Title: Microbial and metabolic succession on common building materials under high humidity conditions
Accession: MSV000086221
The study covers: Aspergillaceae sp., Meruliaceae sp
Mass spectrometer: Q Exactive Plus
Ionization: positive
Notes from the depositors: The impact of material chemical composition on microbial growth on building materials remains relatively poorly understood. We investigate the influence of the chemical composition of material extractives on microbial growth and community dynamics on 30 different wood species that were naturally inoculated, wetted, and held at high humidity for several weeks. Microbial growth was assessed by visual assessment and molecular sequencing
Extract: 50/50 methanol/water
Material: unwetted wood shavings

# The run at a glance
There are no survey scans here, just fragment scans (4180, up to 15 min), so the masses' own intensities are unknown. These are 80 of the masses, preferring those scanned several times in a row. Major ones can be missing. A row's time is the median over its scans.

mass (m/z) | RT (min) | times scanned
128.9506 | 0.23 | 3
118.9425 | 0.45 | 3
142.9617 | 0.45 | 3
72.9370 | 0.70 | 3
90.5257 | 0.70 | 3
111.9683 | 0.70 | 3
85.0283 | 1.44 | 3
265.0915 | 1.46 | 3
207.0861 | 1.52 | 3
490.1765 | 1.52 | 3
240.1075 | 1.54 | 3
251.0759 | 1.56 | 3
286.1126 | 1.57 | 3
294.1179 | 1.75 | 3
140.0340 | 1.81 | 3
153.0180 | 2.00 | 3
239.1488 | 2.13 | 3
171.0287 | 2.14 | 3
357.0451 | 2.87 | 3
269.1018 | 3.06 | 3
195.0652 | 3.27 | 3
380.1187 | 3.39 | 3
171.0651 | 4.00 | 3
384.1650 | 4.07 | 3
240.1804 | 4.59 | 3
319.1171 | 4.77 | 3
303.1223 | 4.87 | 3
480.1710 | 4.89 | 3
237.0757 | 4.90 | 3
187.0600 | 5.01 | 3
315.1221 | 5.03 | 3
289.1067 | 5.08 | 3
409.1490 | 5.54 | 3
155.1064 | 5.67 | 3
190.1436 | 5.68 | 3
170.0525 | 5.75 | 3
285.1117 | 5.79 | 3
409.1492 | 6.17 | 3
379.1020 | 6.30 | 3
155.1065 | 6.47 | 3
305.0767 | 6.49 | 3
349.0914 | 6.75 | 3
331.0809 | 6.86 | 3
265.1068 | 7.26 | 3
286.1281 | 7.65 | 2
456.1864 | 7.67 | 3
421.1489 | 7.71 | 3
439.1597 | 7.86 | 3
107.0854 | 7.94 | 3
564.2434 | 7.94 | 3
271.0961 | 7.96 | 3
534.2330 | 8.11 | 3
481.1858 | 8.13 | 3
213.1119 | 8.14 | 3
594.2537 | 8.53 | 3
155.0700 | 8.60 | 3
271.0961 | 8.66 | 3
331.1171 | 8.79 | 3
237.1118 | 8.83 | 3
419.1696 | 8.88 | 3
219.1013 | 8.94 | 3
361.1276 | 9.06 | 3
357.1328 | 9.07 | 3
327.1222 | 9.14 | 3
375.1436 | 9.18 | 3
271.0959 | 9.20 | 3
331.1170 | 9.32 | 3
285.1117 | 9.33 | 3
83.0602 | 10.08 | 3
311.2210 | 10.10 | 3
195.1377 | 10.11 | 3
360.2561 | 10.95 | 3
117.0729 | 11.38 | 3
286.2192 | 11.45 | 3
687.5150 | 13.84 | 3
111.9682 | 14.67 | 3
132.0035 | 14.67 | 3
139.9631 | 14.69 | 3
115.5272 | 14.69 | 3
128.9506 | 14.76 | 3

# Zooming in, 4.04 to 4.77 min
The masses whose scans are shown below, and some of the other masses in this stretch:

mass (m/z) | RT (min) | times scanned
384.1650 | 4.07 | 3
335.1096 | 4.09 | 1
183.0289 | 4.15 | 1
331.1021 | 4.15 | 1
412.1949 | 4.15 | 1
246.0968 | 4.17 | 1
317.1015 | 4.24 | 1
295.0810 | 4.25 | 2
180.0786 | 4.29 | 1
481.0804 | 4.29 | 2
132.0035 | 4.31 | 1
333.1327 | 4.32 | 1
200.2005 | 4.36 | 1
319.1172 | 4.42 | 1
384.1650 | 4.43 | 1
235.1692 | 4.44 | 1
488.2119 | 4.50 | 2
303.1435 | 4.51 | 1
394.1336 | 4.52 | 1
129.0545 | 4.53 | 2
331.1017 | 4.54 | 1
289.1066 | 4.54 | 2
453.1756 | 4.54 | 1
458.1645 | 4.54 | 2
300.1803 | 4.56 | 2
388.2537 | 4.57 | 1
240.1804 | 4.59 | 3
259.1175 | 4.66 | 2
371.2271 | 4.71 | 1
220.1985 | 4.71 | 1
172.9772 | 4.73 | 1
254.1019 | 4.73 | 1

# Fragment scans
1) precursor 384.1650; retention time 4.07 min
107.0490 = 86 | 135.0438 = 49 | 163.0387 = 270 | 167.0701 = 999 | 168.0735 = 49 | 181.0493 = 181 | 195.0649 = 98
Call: Formula C18H22O8 ([M+NH4]+), rings plus double bonds: 8. No structure assigned.
Assigned peaks:
107.0490 C7H7O+
135.0438 C8H7O2+
163.0387 C9H7O3+
167.0701 C9H11O3+
181.0493 C9H9O4+
195.0649 C10H11O4+

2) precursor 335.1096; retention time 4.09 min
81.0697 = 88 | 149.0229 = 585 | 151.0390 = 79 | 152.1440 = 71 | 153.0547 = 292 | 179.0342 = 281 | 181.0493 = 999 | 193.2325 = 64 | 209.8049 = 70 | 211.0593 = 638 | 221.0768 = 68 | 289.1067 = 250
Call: Best ion formula, uncertain: C15H20NaO7+.
Assigned peaks:
81.0697 C6H9+
149.0229 C8H5O3+
151.0390 C8H7O3+
153.0547 C8H9O3+
179.0342 C9H7O4+
181.0493 C9H9O4+
211.0593 C10H11O5+

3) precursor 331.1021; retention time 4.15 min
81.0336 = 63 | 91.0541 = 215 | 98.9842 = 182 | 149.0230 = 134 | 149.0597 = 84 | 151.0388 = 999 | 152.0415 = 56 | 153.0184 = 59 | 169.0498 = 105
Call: Best ion formula, uncertain: C14H19O9+.
Assigned peaks:
81.0336 C5H5O+
91.0541 C7H7+
149.0230 C8H5O3+
149.0597 C9H9O2+
151.0388 C8H7O3+
153.0184 C7H5O4+
169.0498 C8H9O4+

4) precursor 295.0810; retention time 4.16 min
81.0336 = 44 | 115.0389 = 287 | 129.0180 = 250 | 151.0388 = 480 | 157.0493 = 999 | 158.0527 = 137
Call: Best ion formula, uncertain: C14H15O7+.
Assigned peaks:
81.0336 C5H5O+
115.0389 C5H7O3+
129.0180 C5H5O4+
151.0388 C8H7O3+
157.0493 C7H9O4+

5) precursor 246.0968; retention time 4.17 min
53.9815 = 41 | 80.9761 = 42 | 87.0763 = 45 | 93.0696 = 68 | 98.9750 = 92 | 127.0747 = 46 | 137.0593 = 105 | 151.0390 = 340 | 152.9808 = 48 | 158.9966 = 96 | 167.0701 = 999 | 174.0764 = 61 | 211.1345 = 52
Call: Best ion formula, uncertain: C10H16NO6+.
Assigned peaks:
93.0696 C7H9+
127.0747 C7H11O2+
137.0593 C8H9O2+
151.0390 C8H7O3+
167.0701 C9H11O3+ (CH5NO3 lost)
174.0764 C7H12NO4+ (C3H4O2 lost)

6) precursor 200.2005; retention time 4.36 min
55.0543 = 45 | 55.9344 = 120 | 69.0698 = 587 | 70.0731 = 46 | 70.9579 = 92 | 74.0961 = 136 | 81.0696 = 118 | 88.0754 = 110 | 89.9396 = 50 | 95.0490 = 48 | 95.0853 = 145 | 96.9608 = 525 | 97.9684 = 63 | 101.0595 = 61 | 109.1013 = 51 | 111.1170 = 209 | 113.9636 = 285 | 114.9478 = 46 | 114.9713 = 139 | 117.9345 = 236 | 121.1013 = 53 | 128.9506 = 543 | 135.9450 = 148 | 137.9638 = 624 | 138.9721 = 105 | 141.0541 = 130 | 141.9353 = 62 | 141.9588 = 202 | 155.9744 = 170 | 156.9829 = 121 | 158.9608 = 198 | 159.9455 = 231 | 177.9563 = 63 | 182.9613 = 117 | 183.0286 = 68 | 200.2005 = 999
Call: Best ion formula, uncertain: C12H26NO+. The call may need more than this one scan. Some main peaks are unassigned, so the spectrum may be mixed.

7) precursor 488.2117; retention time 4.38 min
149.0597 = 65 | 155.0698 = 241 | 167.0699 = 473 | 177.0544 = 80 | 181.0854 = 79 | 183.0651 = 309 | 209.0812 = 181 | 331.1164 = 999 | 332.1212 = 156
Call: Ion C22H34NO11+, likely [M+NH4]+ of C22H30O11; structure open.
Assigned peaks:
149.0597 C9H9O2+
155.0698 C8H11O3+
167.0699 C9H11O3+
177.0544 C10H9O3+
181.0854 C10H13O3+
183.0651 C9H11O4+
209.0812 C11H13O4+
Candidates for C22H30O11 [M+NH4]+, with the chance of each:
COc1cc(C(O)C(CO)Oc2c(OC)cc(C(O)C(O)CO)cc2OC)cc(OC)c1O (in silico): 0.16
not listed: 0.84

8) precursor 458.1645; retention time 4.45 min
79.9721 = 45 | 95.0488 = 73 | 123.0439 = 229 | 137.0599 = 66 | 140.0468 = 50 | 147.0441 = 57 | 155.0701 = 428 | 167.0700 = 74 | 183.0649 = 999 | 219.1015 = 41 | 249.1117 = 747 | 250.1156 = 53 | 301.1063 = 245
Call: Ion C20H28NO11+, likely [M+NH4]+ of C20H24O11; structure open.
Assigned peaks:
95.0488 C6H7O+
123.0439 C7H7O2+
137.0599 C8H9O2+
147.0441 C9H7O2+
155.0701 C8H11O3+
167.0700 C9H11O3+
183.0649 C9H11O4+
219.1015 C13H15O3+
249.1117 C14H17O4+
301.1063 C17H17O5+

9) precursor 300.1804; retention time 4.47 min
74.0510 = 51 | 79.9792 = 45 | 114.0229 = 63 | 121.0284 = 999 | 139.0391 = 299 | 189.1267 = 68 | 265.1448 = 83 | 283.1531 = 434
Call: Ion C15H26NO5+, likely [M+NH4]+ of C15H22O5; structure open.
Assigned peaks:
121.0284 C7H5O2+
139.0391 C7H7O3+
189.1267 C13H17O+
283.1531 C15H23O5+ (NH3 lost)
Candidates for C15H22O5 [M+NH4]+, with the chance of each:
2-(2-butoxyethoxy)ethyl 4-hydroxybenzoate, CCCCOCCOCCOC(=O)c1ccc(O)cc1: 0.35
4-[2-(2-butoxyethoxy)ethoxy]benzoic acid, CCCCOCCOCCOc1ccc(C(=O)O)cc1: 0.04
not listed: 0.61

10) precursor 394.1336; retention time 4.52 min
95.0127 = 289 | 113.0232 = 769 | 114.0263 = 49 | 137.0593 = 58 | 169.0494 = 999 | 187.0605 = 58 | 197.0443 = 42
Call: The ion is C15H24NO11+. Class: Carboxylic acids and derivatives.
Assigned peaks:
95.0127 C5H3O2+
113.0232 C5H5O3+
137.0593 C8H9O2+
169.0494 C8H9O4+
187.0605 C8H11O5+
197.0443 C9H9O5+

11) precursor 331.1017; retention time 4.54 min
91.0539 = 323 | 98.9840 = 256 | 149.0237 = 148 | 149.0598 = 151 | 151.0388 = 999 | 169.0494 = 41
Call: Best ion formula, uncertain: C14H19O9+.
Assigned peaks:
91.0539 C7H7+
149.0237 C8H5O3+
149.0598 C9H9O2+
151.0388 C8H7O3+
169.0494 C8H9O4+

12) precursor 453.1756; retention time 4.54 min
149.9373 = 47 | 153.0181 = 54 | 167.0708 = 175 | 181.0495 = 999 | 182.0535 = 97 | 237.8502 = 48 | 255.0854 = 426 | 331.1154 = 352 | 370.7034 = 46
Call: By mass alone: 167.0708 C9H11O3+. Candidate ion formulas, none certain: C23H25N4O6+, score 0.36. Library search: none.

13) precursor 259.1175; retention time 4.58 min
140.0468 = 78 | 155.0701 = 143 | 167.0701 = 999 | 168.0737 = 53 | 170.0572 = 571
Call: Ion C12H19O6+, likely [M+H]+ of C12H18O6; structure open. Class: Benzene and substituted derivatives.
Assigned peaks:
155.0701 C8H11O3+
167.0701 C9H11O3+ (C3H8O3 lost)
170.0572 C8H10O4+•

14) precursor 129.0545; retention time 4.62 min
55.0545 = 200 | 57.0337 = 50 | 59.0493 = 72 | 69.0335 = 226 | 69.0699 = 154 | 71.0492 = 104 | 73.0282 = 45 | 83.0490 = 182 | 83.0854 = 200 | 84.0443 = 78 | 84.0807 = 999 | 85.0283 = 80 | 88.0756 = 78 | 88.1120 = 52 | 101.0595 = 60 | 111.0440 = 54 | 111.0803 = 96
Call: Mass differences fit CH2O2 to 83.0490, C2H4O2 to 69.0335, C2H2O3 to 55.0545. By mass alone: 111.0440 C6H7O2+, 101.0595 C5H9O2+, 85.0283 C4H5O2+, 84.0443 C4H6NO+, 83.0490 C5H7O+, 71.0492 C4H7O+, 69.0699 C5H9+, 69.0335 C4H5O+, 59.0493 C3H7O+, 57.0337 C3H5O+, 55.0545 C4H7+. No confident formula. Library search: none.

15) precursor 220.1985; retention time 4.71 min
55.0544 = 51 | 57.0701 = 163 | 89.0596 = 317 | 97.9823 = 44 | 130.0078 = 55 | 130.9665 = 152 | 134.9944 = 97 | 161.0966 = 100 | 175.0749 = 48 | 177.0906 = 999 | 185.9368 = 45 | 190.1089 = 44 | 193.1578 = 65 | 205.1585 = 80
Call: No confident formula. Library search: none.

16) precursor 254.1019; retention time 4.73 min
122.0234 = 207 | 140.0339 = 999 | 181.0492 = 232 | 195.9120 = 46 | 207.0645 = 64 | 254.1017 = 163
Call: Ion C12H16NO5+, likely [M+H]+ of C12H15NO5; structure open.
Assigned peaks:
122.0234 C6H4NO2+
140.0339 C6H6NO3+
181.0492 C9H9O4+ (C3H7NO lost)
207.0645 C11H11O4+ (CH5NO lost)
254.1017 C12H16NO5+ precursor

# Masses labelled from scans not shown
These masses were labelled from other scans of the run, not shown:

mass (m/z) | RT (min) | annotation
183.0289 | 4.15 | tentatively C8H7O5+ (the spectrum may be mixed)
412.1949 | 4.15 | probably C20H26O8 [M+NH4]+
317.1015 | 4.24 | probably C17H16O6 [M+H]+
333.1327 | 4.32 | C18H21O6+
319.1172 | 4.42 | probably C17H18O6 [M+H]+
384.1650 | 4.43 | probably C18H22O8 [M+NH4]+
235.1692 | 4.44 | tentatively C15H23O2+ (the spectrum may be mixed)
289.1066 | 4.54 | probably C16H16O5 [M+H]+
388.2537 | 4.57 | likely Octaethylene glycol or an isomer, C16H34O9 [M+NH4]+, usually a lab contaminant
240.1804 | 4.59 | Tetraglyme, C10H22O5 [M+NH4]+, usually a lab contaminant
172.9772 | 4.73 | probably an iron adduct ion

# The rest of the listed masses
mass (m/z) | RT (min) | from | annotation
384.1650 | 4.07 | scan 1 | probably C18H22O8 [M+NH4]+
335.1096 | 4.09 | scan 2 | tentatively C15H20NaO7+
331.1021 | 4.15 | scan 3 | tentatively C14H19O9+
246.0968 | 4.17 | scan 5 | tentatively C10H16NO6+
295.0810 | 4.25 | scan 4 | tentatively C14H15O7+
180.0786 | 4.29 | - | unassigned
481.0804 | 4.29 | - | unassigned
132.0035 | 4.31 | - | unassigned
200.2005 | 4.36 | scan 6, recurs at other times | tentatively C12H26NO+ (the spectrum may be mixed) (perhaps background, or a peak's tail)
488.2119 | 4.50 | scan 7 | probably C22H30O11 [M+NH4]+
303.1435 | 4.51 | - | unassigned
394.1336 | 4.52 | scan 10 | C15H24NO11+
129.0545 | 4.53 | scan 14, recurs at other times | unassigned (perhaps background, or a peak's tail)
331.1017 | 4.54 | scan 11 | tentatively C14H19O9+
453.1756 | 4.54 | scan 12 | unassigned
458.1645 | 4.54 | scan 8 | probably C20H24O11 [M+NH4]+
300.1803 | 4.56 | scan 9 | probably C15H22O5 [M+NH4]+
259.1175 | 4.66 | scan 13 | probably C12H18O6 [M+H]+
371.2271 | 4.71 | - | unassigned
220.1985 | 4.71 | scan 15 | unassigned
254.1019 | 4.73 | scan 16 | probably C12H15NO5 [M+H]+